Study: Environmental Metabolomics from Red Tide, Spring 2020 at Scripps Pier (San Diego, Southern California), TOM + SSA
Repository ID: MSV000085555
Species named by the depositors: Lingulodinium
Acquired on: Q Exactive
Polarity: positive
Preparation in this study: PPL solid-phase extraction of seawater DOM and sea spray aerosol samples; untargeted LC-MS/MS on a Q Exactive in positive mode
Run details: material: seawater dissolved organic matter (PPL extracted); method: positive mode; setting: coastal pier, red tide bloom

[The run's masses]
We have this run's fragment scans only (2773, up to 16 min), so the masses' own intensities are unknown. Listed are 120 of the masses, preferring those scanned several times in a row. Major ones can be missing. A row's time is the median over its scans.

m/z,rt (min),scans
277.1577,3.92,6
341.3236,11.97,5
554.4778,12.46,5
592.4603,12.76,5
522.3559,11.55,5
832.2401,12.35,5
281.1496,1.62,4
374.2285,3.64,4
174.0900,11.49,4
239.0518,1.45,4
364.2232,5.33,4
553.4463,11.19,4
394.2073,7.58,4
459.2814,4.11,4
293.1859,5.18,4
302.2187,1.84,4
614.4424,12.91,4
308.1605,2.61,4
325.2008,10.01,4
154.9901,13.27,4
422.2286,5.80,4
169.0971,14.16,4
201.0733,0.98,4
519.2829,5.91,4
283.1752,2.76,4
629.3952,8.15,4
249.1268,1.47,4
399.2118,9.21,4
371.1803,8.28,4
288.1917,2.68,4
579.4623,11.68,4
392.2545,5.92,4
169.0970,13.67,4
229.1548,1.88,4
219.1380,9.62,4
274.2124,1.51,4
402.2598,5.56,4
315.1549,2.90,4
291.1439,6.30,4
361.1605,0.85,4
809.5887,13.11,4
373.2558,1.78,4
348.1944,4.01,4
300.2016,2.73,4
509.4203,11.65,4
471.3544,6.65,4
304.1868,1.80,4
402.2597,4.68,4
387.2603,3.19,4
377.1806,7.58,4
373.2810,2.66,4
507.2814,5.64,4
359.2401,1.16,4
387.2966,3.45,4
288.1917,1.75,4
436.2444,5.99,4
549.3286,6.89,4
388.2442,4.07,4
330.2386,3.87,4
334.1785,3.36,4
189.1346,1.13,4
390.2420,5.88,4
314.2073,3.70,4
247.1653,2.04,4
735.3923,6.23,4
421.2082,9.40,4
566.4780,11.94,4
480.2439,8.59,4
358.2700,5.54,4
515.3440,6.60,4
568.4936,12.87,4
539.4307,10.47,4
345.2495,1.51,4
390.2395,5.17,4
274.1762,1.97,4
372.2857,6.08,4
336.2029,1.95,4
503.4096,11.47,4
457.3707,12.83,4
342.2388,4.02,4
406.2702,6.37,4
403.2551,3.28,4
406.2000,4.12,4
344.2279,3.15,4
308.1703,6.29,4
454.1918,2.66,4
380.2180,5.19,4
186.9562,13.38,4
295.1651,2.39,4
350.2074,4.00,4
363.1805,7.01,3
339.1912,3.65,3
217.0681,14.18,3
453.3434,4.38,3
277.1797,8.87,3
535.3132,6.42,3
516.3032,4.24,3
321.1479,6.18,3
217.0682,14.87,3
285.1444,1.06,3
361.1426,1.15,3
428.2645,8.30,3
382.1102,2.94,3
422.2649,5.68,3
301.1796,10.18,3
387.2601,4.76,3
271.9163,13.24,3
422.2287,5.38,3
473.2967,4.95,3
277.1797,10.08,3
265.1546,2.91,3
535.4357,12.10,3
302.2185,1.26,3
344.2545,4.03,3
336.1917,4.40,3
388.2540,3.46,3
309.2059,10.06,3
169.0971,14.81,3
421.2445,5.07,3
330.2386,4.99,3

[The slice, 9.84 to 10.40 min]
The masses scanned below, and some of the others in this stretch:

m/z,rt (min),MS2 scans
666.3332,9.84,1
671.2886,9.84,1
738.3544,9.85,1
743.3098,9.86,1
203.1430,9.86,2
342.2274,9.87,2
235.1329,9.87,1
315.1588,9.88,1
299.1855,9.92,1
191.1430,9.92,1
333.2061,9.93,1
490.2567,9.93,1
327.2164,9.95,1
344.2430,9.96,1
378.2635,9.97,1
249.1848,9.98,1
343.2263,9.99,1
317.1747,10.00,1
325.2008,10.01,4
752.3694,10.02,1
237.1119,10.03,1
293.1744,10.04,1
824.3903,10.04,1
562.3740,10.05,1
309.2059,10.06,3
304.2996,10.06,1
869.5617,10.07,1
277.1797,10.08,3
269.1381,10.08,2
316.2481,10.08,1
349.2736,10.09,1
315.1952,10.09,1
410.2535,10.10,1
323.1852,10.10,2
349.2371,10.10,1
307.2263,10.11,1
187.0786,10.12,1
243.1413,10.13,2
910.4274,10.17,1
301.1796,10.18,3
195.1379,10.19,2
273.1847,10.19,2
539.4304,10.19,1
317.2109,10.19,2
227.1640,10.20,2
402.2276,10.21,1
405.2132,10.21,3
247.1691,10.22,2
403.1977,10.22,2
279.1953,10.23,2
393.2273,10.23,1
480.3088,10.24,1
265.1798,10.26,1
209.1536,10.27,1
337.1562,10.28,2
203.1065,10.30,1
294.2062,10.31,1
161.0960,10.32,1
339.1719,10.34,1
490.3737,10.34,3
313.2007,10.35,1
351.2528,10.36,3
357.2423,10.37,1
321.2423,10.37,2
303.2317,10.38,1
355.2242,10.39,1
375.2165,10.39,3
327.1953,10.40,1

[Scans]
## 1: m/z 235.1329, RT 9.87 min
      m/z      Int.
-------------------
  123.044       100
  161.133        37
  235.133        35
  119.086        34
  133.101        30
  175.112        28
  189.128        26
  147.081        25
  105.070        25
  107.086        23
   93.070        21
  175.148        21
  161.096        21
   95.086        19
Composition C14H19O3+; not identified further.
Peak assignments: m/z 235.133 C14H19O3+ precursor | m/z 189.128 C13H17O+ loss of CH2O2 | m/z 175.112 C12H15O+ loss of C2H4O2 | m/z 161.133 C12H17+ loss of C2H2O3 | m/z 161.096 C11H13O+ loss of C3H6O2 | m/z 147.081 C10H11O+ loss of C4H8O2 | m/z 133.101 C10H13+ | m/z 123.044 C7H7O2+ | m/z 119.086 C9H11+ | m/z 107.086 C8H11+ | m/z 105.070 C8H9+ | m/z 95.086 C7H11+ | m/z 93.070 C7H9+

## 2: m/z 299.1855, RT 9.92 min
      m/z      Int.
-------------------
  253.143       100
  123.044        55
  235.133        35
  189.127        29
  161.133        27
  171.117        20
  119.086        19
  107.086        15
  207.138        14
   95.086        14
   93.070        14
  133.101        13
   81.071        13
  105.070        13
C16H27O5+; most likely C16H26O5 as [M+H]+. No structure assigned.
Peak assignments: m/z 253.143 C14H21O4+ loss of C2H6O | m/z 235.133 C14H19O3+ | m/z 207.138 C13H19O2+ loss of C3H8O3 | m/z 189.127 C13H17O+ | m/z 171.117 C13H15+ | m/z 161.133 C12H17+ | m/z 133.101 C10H13+ | m/z 123.044 C7H7O2+ | m/z 119.086 C9H11+ | m/z 107.086 C8H11+ | m/z 105.070 C8H9+ | m/z 95.086 C7H11+ | m/z 93.070 C7H9+ | m/z 81.071 C6H9+

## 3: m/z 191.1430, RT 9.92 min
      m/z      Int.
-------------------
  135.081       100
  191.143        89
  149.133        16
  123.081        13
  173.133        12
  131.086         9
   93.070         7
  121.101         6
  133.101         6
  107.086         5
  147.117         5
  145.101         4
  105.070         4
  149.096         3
Composition C13H19O+; not identified further.
Ranked candidates: 4-(2,6,6-trimethylcyclohex-2-en-1-ylidene)but-3-en-2-one, CC(=O)C=C=C1C(C)=CCCC1(C)C as [M+H]+ 0.13 | hydroxy-beta-ionone, CC(=O)C=CC1=C(C)CC(O)CC1(C)C as [M+H-H2O]+ 0.06 | other 0.81
Peak assignments: m/z 191.143 C13H19O+ precursor | m/z 173.133 C13H17+ loss of H2O | m/z 149.133 C11H17+ loss of C2H2O | m/z 147.117 C11H15+ loss of C2H4O | m/z 135.081 C9H11O+ loss of C4H8 | m/z 133.101 C10H13+ loss of C3H6O | m/z 131.086 C10H11+ loss of C3H8O | m/z 123.081 C8H11O+ loss of C5H8 | m/z 121.101 C9H13+ loss of C4H6O | m/z 107.086 C8H11+ loss of C5H8O | m/z 93.070 C7H9+ loss of C6H10O

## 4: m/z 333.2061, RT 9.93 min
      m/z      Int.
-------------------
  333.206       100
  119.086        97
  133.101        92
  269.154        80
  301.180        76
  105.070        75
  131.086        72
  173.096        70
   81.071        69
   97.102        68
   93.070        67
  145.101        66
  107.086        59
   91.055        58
Composition C20H29O4+; not identified further.
Peak assignments: m/z 333.206 C20H29O4+ precursor | m/z 301.180 C19H25O3+ loss of CH4O | m/z 269.154 C18H21O2+ | m/z 173.096 C12H13O+ | m/z 145.101 C11H13+ | m/z 133.101 C10H13+ | m/z 131.086 C10H11+ | m/z 119.086 C9H11+ | m/z 107.086 C8H11+ | m/z 105.070 C8H9+ | m/z 97.102 C7H13+ | m/z 93.070 C7H9+ | m/z 91.055 C7H7+ | m/z 81.071 C6H9+

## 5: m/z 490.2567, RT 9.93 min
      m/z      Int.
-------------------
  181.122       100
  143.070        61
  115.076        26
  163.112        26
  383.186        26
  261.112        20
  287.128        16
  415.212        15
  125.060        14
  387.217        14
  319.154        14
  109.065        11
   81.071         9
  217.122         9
Fragments with one fitting formula: 163.112 C11H15O+, 143.070 C7H11O3+, 125.060 C7H9O2+, 115.076 C6H11O2+, 109.065 C7H9O+, 81.071 C6H9+. Tentative formulas, best first: C23H41NO8P+, score 0.30. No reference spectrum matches.

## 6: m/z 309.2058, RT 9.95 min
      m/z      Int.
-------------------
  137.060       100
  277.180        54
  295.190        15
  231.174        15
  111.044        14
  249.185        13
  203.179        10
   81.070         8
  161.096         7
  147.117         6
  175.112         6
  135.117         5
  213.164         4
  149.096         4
C18H29O4+; most likely C18H28O4 as [M+H]+. No structure assigned.
Peak assignments: m/z 295.190 C17H27O4+ loss of CH2 | m/z 277.180 C17H25O3+ loss of CH4O | m/z 249.185 C16H25O2+ loss of C2H4O2 | m/z 231.174 C16H23O+ loss of C2H6O3 | m/z 213.164 C16H21+ | m/z 203.179 C15H23+ | m/z 175.112 C12H15O+ | m/z 161.096 C11H13O+ | m/z 149.096 C10H13O+ | m/z 147.117 C11H15+ | m/z 137.060 C8H9O2+ | m/z 135.117 C10H15+ | m/z 111.044 C6H7O2+ | m/z 81.070 C6H9+

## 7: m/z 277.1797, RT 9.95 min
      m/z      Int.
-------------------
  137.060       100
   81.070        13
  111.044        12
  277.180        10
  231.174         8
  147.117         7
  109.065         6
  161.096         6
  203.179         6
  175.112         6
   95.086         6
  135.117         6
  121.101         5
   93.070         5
Composition C17H25O3+; not identified further.
Peak assignments: m/z 277.180 C17H25O3+ precursor | m/z 231.174 C16H23O+ loss of CH2O2 | m/z 203.179 C15H23+ loss of C2H2O3 | m/z 175.112 C12H15O+ | m/z 161.096 C11H13O+ | m/z 147.117 C11H15+ | m/z 137.060 C8H9O2+ | m/z 135.117 C10H15+ | m/z 121.101 C9H13+ | m/z 111.044 C6H7O2+ | m/z 109.065 C7H9O+ | m/z 95.086 C7H11+ | m/z 93.070 C7H9+ | m/z 81.070 C6H9+

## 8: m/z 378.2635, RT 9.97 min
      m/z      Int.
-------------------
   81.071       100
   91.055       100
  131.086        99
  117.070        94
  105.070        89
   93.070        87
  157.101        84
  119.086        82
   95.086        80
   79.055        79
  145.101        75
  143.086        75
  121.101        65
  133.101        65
Composition C22H36NO4+; not identified further.
Peak assignments: m/z 157.101 C12H13+ | m/z 145.101 C11H13+ | m/z 143.086 C11H11+ | m/z 133.101 C10H13+ | m/z 131.086 C10H11+ | m/z 121.101 C9H13+ | m/z 119.086 C9H11+ | m/z 117.070 C9H9+ | m/z 105.070 C8H9+ | m/z 95.086 C7H11+ | m/z 93.070 C7H9+ | m/z 91.055 C7H7+ | m/z 81.071 C6H9+ | m/z 79.055 C6H7+

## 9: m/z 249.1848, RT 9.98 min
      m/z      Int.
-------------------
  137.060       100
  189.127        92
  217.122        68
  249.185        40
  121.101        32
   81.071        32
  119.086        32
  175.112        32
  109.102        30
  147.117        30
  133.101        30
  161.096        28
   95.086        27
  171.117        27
Composition C16H25O2+; not identified further.
Peak assignments: m/z 249.185 C16H25O2+ precursor | m/z 189.127 C13H17O+ loss of C3H8O | m/z 175.112 C12H15O+ loss of C4H10O | m/z 171.117 C13H15+ | m/z 161.096 C11H13O+ loss of C5H12O | m/z 147.117 C11H15+ | m/z 137.060 C8H9O2+ | m/z 133.101 C10H13+ | m/z 121.101 C9H13+ | m/z 119.086 C9H11+ | m/z 109.102 C8H13+ | m/z 95.086 C7H11+ | m/z 81.071 C6H9+

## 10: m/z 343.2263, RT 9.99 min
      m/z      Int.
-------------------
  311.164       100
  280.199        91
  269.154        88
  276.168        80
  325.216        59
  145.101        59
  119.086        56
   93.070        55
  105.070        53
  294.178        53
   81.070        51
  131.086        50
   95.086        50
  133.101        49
Composition C22H31O3+; not identified further.
Peak assignments: m/z 325.216 C22H29O2+ loss of H2O | m/z 269.154 C18H21O2+ loss of C4H10O | m/z 145.101 C11H13+ | m/z 133.101 C10H13+ | m/z 131.086 C10H11+ | m/z 119.086 C9H11+ | m/z 105.070 C8H9+ | m/z 95.086 C7H11+ | m/z 93.070 C7H9+ | m/z 81.070 C6H9+

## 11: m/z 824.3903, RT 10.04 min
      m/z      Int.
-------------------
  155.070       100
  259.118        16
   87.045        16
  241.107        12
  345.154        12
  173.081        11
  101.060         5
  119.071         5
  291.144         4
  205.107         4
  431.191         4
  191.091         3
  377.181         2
C37H62NO19+; most likely C37H58O19 as [M+NH4]+. No structure assigned.
Ranked candidates for C37H58O19 [M+NH4]+: COC(=O)CC(C)OC(=O)CC(C)OC(=O)CC(C)OC(=O)CC(C)OC(=O)CC(C)OC(=O)CC(C)OC(=O)CC(C)OC(=O)CC(C)OC(=O)CC(C)O (in silico) 0.16 | COC(C)CC(=O)OC(C)CC(=O)OC(C)CC(=O)OC(C)CC(=O)OC(C)CC(=O)OC(C)CC(=O)OC(C)CC(=O)OC(C)CC(=O)OC(C)CC(=O)O (in silico) 0.03 | other 0.81
Peak assignments: m/z 345.154 C16H25O8+ | m/z 291.144 C13H23O7+ | m/z 259.118 C12H19O6+ | m/z 241.107 C12H17O5+ | m/z 173.081 C8H13O4+ | m/z 155.070 C8H11O3+ | m/z 119.071 C5H11O3+ | m/z 101.060 C5H9O2+ | m/z 87.045 C4H7O2+

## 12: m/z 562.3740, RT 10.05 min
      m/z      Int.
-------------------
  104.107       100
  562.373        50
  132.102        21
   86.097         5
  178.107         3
Tentatively LDGCC 22:6, CCC=CCC=CCC=CCC=CCC=CCC=CCCC(=O)OCC(O)COC(OCC[N+](C)(C)C)C(=O)[O-] or a related isomer (C32H51NO7, [M+H]+).
Peak assignments: m/z 562.373 C32H52NO7+ precursor | m/z 132.102 C6H14NO2+ | m/z 104.107 C5H14NO+ | m/z 86.097 C5H12N+

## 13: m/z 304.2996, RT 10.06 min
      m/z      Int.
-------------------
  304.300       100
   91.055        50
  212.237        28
Benzododecinium, CCCCCCCCCCCC[N+](C)(C)Cc1ccccc1 or a close isomer (C21H38N, [M]+). Likely class: Benzene and substituted derivatives.
Peak assignments: m/z 304.300 C21H38N+ precursor | m/z 212.237 C14H30N+ loss of C7H8 | m/z 91.055 C7H7+

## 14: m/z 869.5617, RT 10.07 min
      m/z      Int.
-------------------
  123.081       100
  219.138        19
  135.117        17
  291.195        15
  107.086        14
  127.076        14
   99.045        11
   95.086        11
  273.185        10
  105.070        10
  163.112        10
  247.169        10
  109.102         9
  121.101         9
Fragments with one fitting formula: 163.112 C11H15O+, 135.117 C10H15+, 127.076 C7H11O2+, 123.081 C8H11O+, 121.101 C9H13+, 109.102 C8H13+, 107.086 C8H11+, 105.070 C8H9+, 99.045 C5H7O2+, 95.086 C7H11+. No confident formula. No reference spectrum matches.

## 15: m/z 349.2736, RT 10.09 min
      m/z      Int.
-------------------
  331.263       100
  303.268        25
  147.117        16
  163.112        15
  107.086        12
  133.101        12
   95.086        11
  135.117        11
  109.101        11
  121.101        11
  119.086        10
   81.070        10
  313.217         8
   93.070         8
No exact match. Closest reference: Prostaglandin A1, CCCCCC(O)C=CC1C=CC(=O)C1CCCCCCC(=O)O ([M+H-H2O]+ 319.2268), shifted by +30.0470 (+C2H6). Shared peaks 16, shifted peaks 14. That gives C22H37O3+. The formula is firmer than the structure.
Peak assignments: m/z 331.263 C22H35O2+ loss of H2O | m/z 303.268 C21H35O+ loss of CH2O2 | m/z 163.112 C11H15O+ | m/z 147.117 C11H15+ | m/z 135.117 C10H15+ | m/z 133.101 C10H13+ | m/z 121.101 C9H13+ | m/z 119.086 C9H11+ | m/z 109.101 C8H13+ | m/z 107.086 C8H11+ | m/z 95.086 C7H11+ | m/z 93.070 C7H9+ | m/z 81.070 C6H9+

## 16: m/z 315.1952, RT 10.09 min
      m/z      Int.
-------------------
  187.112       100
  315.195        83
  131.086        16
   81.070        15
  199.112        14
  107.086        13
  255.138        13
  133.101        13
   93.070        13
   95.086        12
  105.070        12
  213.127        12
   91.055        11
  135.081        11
Tentatively CC(C)c1ccc2c(c1)C(=O)CC1C(C)(C(=O)O)CCCC21C or a related isomer (C20H26O3, [M+H]+).
Ranked candidates: CC(C)c1ccc2c(c1)C(=O)CC1C(C)(C(=O)O)CCCC21C as [M+H]+ 0.20 | CC(C)c1ccc2c(c1)C(OO)CC1C(C)(C(=O)O)CCCC21C as [M+H-H2O]+ 0.09 | CC(C)c1ccc2c(c1)C(=O)CC1C(C)(OC=O)CCCC21C as [M+H]+ 0.06 | 12-Oxograndiflorenic acid, C=C1CC23CCC4C(C)(C(=O)O)CCCC4(C)C2=CC(=O)C1C3 as [M+H]+ 0.06 | CC(C)(O)c1ccc2c(c1)C(O)CC1C(C)(C(=O)O)CCCC21C as [M+H-H2O]+ 0.05 | other 0.54
Peak assignments: m/z 315.195 C20H27O3+ precursor | m/z 255.138 C17H19O2+ loss of C3H8O | m/z 213.127 C15H17O+ | m/z 199.112 C14H15O+ | m/z 187.112 C13H15O+ | m/z 135.081 C9H11O+ | m/z 133.101 C10H13+ | m/z 131.086 C10H11+ | m/z 107.086 C8H11+ | m/z 105.070 C8H9+ | m/z 95.086 C7H11+ | m/z 93.070 C7H9+ | m/z 91.055 C7H7+ | m/z 81.070 C6H9+

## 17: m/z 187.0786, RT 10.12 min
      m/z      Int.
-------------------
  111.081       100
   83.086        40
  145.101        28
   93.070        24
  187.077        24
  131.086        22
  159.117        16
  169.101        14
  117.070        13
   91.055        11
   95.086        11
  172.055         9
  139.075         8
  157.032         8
C9H15O2S+; most likely C9H14O2S as [M+H]+. No structure assigned.
Peak assignments: m/z 187.077 C9H15O2S+ precursor | m/z 157.032 C7H9O2S+ loss of C2H6 | m/z 139.075 C8H11O2+ loss of CH4S | m/z 117.070 C9H9+ | m/z 111.081 C7H11O+ loss of C2H4OS | m/z 95.086 C7H11+ loss of C2H4O2S | m/z 93.070 C7H9+ loss of C2H6O2S | m/z 91.055 C7H7+ | m/z 83.086 C6H11+

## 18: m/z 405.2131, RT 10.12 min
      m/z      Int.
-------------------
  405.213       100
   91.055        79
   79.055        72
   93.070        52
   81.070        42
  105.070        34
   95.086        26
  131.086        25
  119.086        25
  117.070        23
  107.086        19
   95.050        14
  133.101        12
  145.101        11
Tentative composition C20H29N4O5+. This spectrum alone may not be enough to confirm it.
Peak assignments: m/z 405.213 C20H29N4O5+ precursor | m/z 145.101 C11H13+ | m/z 133.101 C10H13+ | m/z 131.086 C10H11+ | m/z 119.086 C9H11+ | m/z 117.070 C9H9+ | m/z 107.086 C8H11+ | m/z 105.070 C8H9+ | m/z 95.086 C7H11+ | m/z 95.050 C6H7O+ | m/z 93.070 C7H9+ | m/z 91.055 C7H7+ | m/z 81.070 C6H9+ | m/z 79.055 C6H7+

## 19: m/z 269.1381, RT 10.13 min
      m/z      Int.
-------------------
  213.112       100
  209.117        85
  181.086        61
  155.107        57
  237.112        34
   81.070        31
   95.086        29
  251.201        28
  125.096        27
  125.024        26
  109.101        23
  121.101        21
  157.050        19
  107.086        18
C14H21O5+; most likely C14H20O5 as [M+H]+. No structure assigned.
Peak assignments: m/z 237.112 C13H17O4+ loss of CH4O | m/z 213.112 C11H17O4+ loss of C3H4O | m/z 209.117 C12H17O3+ loss of C2H4O2 | m/z 181.086 C10H13O3+ loss of C4H8O2 | m/z 157.050 C7H9O4+ | m/z 155.107 C9H15O2+ | m/z 125.096 C8H13O+ | m/z 125.024 C6H5O3+ | m/z 121.101 C9H13+ | m/z 109.101 C8H13+ | m/z 107.086 C8H11+ | m/z 95.086 C7H11+ | m/z 81.070 C6H9+

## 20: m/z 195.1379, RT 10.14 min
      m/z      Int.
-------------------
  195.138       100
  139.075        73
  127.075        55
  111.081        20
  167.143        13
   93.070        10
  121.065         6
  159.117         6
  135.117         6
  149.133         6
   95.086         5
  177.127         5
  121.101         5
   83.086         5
Composition C12H19O2+; not identified further.
Peak assignments: m/z 195.138 C12H19O2+ precursor | m/z 177.127 C12H17O+ loss of H2O | m/z 167.143 C11H19O+ loss of CO | m/z 159.117 C12H15+ loss of 2 H2O | m/z 149.133 C11H17+ loss of CH2O2 | m/z 139.075 C8H11O2+ loss of C4H8 | m/z 135.117 C10H15+ loss of C2H4O2 | m/z 127.075 C7H11O2+ loss of C5H8 | m/z 121.101 C9H13+ loss of C3H6O2 | m/z 121.065 C8H9O+ loss of C4H10O | m/z 111.081 C7H11O+ loss of C5H8O | m/z 95.086 C7H11+ | m/z 93.070 C7H9+ | m/z 83.086 C6H11+

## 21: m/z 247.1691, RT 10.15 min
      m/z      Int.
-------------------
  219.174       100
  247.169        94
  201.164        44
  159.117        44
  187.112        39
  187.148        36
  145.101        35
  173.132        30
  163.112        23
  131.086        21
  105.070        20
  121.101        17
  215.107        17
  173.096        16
Composition C16H23O2+; not identified further.
Peak assignments: m/z 247.169 C16H23O2+ precursor | m/z 219.174 C15H23O+ loss of CO | m/z 201.164 C15H21+ loss of CH2O2 | m/z 187.148 C14H19+ loss of C2H4O2 | m/z 187.112 C13H15O+ loss of C3H8O | m/z 173.132 C13H17+ loss of C3H6O2 | m/z 173.096 C12H13O+ loss of C4H10O | m/z 163.112 C11H15O+ loss of C5H8O | m/z 159.117 C12H15+ loss of C4H8O2 | m/z 145.101 C11H13+ | m/z 131.086 C10H11+ | m/z 121.101 C9H13+ | m/z 105.070 C8H9+

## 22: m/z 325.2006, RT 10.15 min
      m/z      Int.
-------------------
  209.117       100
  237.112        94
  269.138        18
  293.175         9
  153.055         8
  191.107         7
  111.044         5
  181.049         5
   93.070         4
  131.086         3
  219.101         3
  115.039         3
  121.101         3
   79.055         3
C18H29O5+; most likely C18H28O5 as [M+H]+. No structure assigned.
Peak assignments: m/z 293.175 C17H25O4+ loss of CH4O | m/z 269.138 C14H21O5+ loss of C4H8 | m/z 237.112 C13H17O4+ loss of C5H12O | m/z 209.117 C12H17O3+ | m/z 191.107 C12H15O2+ | m/z 181.049 C9H9O4+ | m/z 153.055 C8H9O3+ | m/z 111.044 C6H7O2+ | m/z 93.070 C7H9+

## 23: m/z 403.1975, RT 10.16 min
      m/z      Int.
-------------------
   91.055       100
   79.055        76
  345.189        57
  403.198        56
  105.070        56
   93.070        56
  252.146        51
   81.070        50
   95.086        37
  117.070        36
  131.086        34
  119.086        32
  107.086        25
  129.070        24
Fragments with one fitting formula: 131.086 C10H11+, 129.070 C10H9+, 119.086 C9H11+, 117.070 C9H9+, 107.086 C8H11+, 105.070 C8H9+, 95.086 C7H11+, 93.070 C7H9+, 91.055 C7H7+, 81.070 C6H9+, 79.055 C6H7+. Commonly read as 91.055 (benzyl or tropylium), though other structures fit. No confident formula. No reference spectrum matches.

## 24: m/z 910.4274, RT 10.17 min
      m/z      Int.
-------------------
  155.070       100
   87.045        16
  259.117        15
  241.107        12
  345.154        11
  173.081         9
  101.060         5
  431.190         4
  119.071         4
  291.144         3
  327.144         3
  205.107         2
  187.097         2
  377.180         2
Tentative composition C41H68NO21+.
Peak assignments: m/z 345.154 C16H25O8+ | m/z 259.117 C12H19O6+ | m/z 241.107 C12H17O5+ | m/z 173.081 C8H13O4+ | m/z 155.070 C8H11O3+ | m/z 101.060 C5H9O2+ | m/z 87.045 C4H7O2+

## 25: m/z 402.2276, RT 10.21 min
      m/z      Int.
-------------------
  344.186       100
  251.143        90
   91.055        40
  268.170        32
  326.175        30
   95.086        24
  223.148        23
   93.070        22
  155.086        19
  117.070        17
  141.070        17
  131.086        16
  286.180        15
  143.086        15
Composition C23H32NO5+; not identified further.
Peak assignments: m/z 344.186 C20H26NO4+ loss of C3H6O | m/z 326.175 C20H24NO3+ loss of C3H8O2 | m/z 286.180 C18H24NO2+ | m/z 268.170 C18H22NO+ | m/z 251.143 C18H19O+ | m/z 223.148 C17H19+ | m/z 155.086 C12H11+ | m/z 143.086 C11H11+ | m/z 141.070 C11H9+ | m/z 131.086 C10H11+ | m/z 117.070 C9H9+ | m/z 95.086 C7H11+ | m/z 93.070 C7H9+ | m/z 91.055 C7H7+

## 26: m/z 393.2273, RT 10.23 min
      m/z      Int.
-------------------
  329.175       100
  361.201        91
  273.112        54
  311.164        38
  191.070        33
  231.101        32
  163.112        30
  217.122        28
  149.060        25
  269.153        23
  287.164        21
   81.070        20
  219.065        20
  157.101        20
C22H33O6+; most likely C22H32O6 as [M+H]+. No structure assigned.
Peak assignments: m/z 361.201 C21H29O5+ loss of CH4O | m/z 329.175 C20H25O4+ | m/z 311.164 C20H23O3+ | m/z 287.164 C18H23O3+ | m/z 231.101 C14H15O3+ | m/z 219.065 C12H11O4+ | m/z 217.122 C14H17O2+ | m/z 191.070 C11H11O3+ | m/z 163.112 C11H15O+ | m/z 157.101 C12H13+ | m/z 149.060 C9H9O2+ | m/z 81.070 C6H9+

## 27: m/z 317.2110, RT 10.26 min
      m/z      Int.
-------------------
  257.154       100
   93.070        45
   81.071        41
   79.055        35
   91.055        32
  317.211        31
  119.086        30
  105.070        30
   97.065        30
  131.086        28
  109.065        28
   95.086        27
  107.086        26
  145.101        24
C20H29O3+; most likely C20H28O3 as [M+H]+. No structure assigned.
Peak assignments: m/z 317.211 C20H29O3+ precursor | m/z 257.154 C17H21O2+ loss of C3H8O | m/z 145.101 C11H13+ | m/z 131.086 C10H11+ | m/z 119.086 C9H11+ | m/z 109.065 C7H9O+ | m/z 107.086 C8H11+ | m/z 105.070 C8H9+ | m/z 97.065 C6H9O+ | m/z 95.086 C7H11+ | m/z 93.070 C7H9+ | m/z 91.055 C7H7+ | m/z 81.071 C6H9+ | m/z 79.055 C6H7+

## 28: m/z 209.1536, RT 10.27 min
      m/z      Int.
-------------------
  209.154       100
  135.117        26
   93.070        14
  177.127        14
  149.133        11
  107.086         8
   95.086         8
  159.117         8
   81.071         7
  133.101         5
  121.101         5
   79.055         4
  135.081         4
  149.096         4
Composition C13H21O2+; not identified further.
Peak assignments: m/z 209.154 C13H21O2+ precursor | m/z 177.127 C12H17O+ loss of CH4O | m/z 159.117 C12H15+ | m/z 149.133 C11H17+ loss of C2H4O2 | m/z 149.096 C10H13O+ loss of C3H8O | m/z 135.117 C10H15+ loss of C3H6O2 | m/z 135.081 C9H11O+ loss of C4H10O | m/z 133.101 C10H13+ loss of C3H8O2 | m/z 121.101 C9H13+ loss of C4H8O2 | m/z 107.086 C8H11+ | m/z 95.086 C7H11+ | m/z 93.070 C7H9+ | m/z 81.071 C6H9+ | m/z 79.055 C6H7+

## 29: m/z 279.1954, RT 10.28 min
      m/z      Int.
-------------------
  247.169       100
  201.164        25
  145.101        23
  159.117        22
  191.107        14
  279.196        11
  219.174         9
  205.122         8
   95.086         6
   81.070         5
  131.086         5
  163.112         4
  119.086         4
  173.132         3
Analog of Methyl jasmonate (CCC=CCC1C(=O)CCC1CC(=O)OC); mass difference +54.0470, +C4H6. (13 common, 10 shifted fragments) That gives C17H26O3 ([M+H]+). Treat the relationship as a lead only.
Peak assignments: m/z 279.196 C17H27O3+ precursor | m/z 247.169 C16H23O2+ loss of CH4O | m/z 219.174 C15H23O+ loss of C2H4O2 | m/z 205.122 C13H17O2+ loss of C4H10O | m/z 201.164 C15H21+ loss of C2H6O3 | m/z 191.107 C12H15O2+ loss of C5H12O | m/z 173.132 C13H17+ | m/z 163.112 C11H15O+ | m/z 159.117 C12H15+ | m/z 145.101 C11H13+ | m/z 131.086 C10H11+ | m/z 119.086 C9H11+ | m/z 95.086 C7H11+ | m/z 81.070 C6H9+

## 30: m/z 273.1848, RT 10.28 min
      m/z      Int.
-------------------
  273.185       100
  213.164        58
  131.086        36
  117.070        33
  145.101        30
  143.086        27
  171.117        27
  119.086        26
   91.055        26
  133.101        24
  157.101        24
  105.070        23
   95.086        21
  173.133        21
Composition C18H25O2+; not identified further.
Peak assignments: m/z 273.185 C18H25O2+ precursor | m/z 213.164 C16H21+ loss of C2H4O2 | m/z 173.133 C13H17+ | m/z 171.117 C13H15+ | m/z 157.101 C12H13+ | m/z 145.101 C11H13+ | m/z 143.086 C11H11+ | m/z 133.101 C10H13+ | m/z 131.086 C10H11+ | m/z 119.086 C9H11+ | m/z 117.070 C9H9+ | m/z 105.070 C8H9+ | m/z 95.086 C7H11+ | m/z 91.055 C7H7+

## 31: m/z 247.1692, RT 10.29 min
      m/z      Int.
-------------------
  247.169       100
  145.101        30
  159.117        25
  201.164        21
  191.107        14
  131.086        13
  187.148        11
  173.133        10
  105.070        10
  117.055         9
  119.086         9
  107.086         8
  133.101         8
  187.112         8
Composition C16H23O2+; not identified further.
Peak assignments: m/z 247.169 C16H23O2+ precursor | m/z 201.164 C15H21+ loss of CH2O2 | m/z 191.107 C12H15O2+ loss of C4H8 | m/z 187.148 C14H19+ loss of C2H4O2 | m/z 187.112 C13H15O+ loss of C3H8O | m/z 173.133 C13H17+ loss of C3H6O2 | m/z 159.117 C12H15+ loss of C4H8O2 | m/z 145.101 C11H13+ | m/z 133.101 C10H13+ | m/z 131.086 C10H11+ | m/z 119.086 C9H11+ | m/z 107.086 C8H11+ | m/z 105.070 C8H9+

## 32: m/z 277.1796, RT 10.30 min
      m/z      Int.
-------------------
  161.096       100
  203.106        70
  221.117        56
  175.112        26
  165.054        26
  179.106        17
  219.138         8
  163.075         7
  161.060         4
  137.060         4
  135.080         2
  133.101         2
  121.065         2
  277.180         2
Composition C17H25O3+; not identified further.
Peak assignments: m/z 277.180 C17H25O3+ precursor | m/z 221.117 C13H17O3+ loss of C4H8 | m/z 219.138 C14H19O2+ loss of C3H6O | m/z 203.106 C13H15O2+ loss of C4H10O | m/z 179.106 C11H15O2+ loss of C6H10O | m/z 175.112 C12H15O+ | m/z 165.054 C9H9O3+ | m/z 163.075 C10H11O2+ | m/z 161.096 C11H13O+

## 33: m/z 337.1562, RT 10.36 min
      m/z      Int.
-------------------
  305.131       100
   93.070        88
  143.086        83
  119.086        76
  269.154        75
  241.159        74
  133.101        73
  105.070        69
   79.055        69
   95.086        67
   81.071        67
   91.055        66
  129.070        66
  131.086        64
Tentative composition C20H26KO2+. Another ion of the same compound would help confirm this.
Peak assignments: m/z 305.131 C19H22KO+ loss of CH4O | m/z 269.154 C18H21O2+ loss of C2H5K | m/z 241.159 C17H21O+ loss of C3H5KO | m/z 143.086 C11H11+ | m/z 133.101 C10H13+ | m/z 131.086 C10H11+ | m/z 129.070 C10H9+ | m/z 119.086 C9H11+ | m/z 105.070 C8H9+ | m/z 95.086 C7H11+ | m/z 93.070 C7H9+ | m/z 91.055 C7H7+ | m/z 81.071 C6H9+ | m/z 79.055 C6H7+

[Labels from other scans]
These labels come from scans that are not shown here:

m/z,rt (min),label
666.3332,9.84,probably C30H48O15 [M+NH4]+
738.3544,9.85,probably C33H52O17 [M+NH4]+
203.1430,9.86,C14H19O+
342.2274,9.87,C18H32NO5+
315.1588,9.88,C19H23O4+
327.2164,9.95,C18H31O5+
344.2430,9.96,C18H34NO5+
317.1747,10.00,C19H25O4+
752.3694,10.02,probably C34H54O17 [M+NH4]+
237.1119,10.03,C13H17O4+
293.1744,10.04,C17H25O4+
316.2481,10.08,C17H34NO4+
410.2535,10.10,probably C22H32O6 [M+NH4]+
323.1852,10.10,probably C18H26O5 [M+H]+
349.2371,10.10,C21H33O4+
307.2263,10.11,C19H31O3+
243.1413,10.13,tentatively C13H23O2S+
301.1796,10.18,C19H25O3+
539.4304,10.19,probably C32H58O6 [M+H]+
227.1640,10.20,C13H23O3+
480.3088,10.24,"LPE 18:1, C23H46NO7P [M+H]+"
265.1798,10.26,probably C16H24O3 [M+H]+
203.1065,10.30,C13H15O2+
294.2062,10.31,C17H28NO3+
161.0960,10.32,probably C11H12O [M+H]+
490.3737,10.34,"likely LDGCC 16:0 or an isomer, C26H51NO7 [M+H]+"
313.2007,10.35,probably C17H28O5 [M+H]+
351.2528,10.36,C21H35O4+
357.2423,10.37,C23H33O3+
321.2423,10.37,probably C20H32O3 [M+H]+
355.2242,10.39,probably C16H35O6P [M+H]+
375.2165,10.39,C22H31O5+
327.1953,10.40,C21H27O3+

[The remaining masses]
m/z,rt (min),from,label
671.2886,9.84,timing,probably [M+Na]+ of the molecule that gives 666.3332 (C30H48O15)
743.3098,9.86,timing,probably [M+Na]+ of the molecule that gives 738.3544 (C33H52O17)
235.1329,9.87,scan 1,C14H19O3+
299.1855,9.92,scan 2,probably C16H26O5 [M+H]+
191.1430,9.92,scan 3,C13H19O+
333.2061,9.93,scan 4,C20H29O4+
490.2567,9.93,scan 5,no label
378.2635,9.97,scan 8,C22H36NO4+
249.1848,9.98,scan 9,C16H25O2+
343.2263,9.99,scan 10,C22H31O3+
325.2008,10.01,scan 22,probably C18H28O5 [M+H]+
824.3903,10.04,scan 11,probably C37H58O19 [M+NH4]+
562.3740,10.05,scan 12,"tentatively LDGCC 22:6 or an isomer, C32H51NO7 [M+H]+"
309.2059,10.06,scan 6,probably C18H28O4 [M+H]+
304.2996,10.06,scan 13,"Benzododecinium or an isomer, C21H38N [M]+, usually a lab contaminant"
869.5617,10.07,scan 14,no label
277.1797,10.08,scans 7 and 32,C17H25O3+
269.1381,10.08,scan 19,probably C14H20O5 [M+H]+
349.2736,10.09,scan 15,C22H37O3+
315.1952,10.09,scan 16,"tentatively CC(C)c1ccc2c(c1)C(=O)CC1C(C)(C(=O)O)CCCC21C or an isomer, C20H26O3 [M+H]+"
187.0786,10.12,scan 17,probably C9H14O2S [M+H]+
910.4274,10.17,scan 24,tentatively C41H68NO21+
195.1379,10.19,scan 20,C12H19O2+
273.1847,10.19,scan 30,C18H25O2+
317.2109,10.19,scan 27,probably C20H28O3 [M+H]+
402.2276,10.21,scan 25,C23H32NO5+
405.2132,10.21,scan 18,tentatively C20H29N4O5+
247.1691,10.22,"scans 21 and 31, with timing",probably [M+H-H2O]+ of the molecule that gives 265.1798 (C16H24O3)
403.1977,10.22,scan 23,no label
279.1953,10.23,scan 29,probably C17H26O3 [M+H]+
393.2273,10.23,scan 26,probably C22H32O6 [M+H]+
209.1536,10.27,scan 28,C13H21O2+
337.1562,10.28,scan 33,tentatively C20H26KO2+
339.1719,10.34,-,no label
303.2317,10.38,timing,probably [M+H-H2O]+ of the molecule that gives 321.2423 (C20H32O3)

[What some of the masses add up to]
- At 9.84 min, 2 masses probably come from one molecule, C30H48O15: 666.3332 [M+NH4]+ and 671.2886 [M+Na]+.
- At 9.85 min, 2 masses probably come from one molecule, C33H52O17: 738.3544 [M+NH4]+ and 743.3098 [M+Na]+.
- At 10.26 min, 2 masses probably come from one molecule, C16H24O3: 265.1798 [M+H]+ and 247.1691 [M+H-H2O]+.
- At 10.37 min, 2 masses probably come from one molecule, C20H32O3: 321.2423 [M+H]+ and 303.2317 [M+H-H2O]+.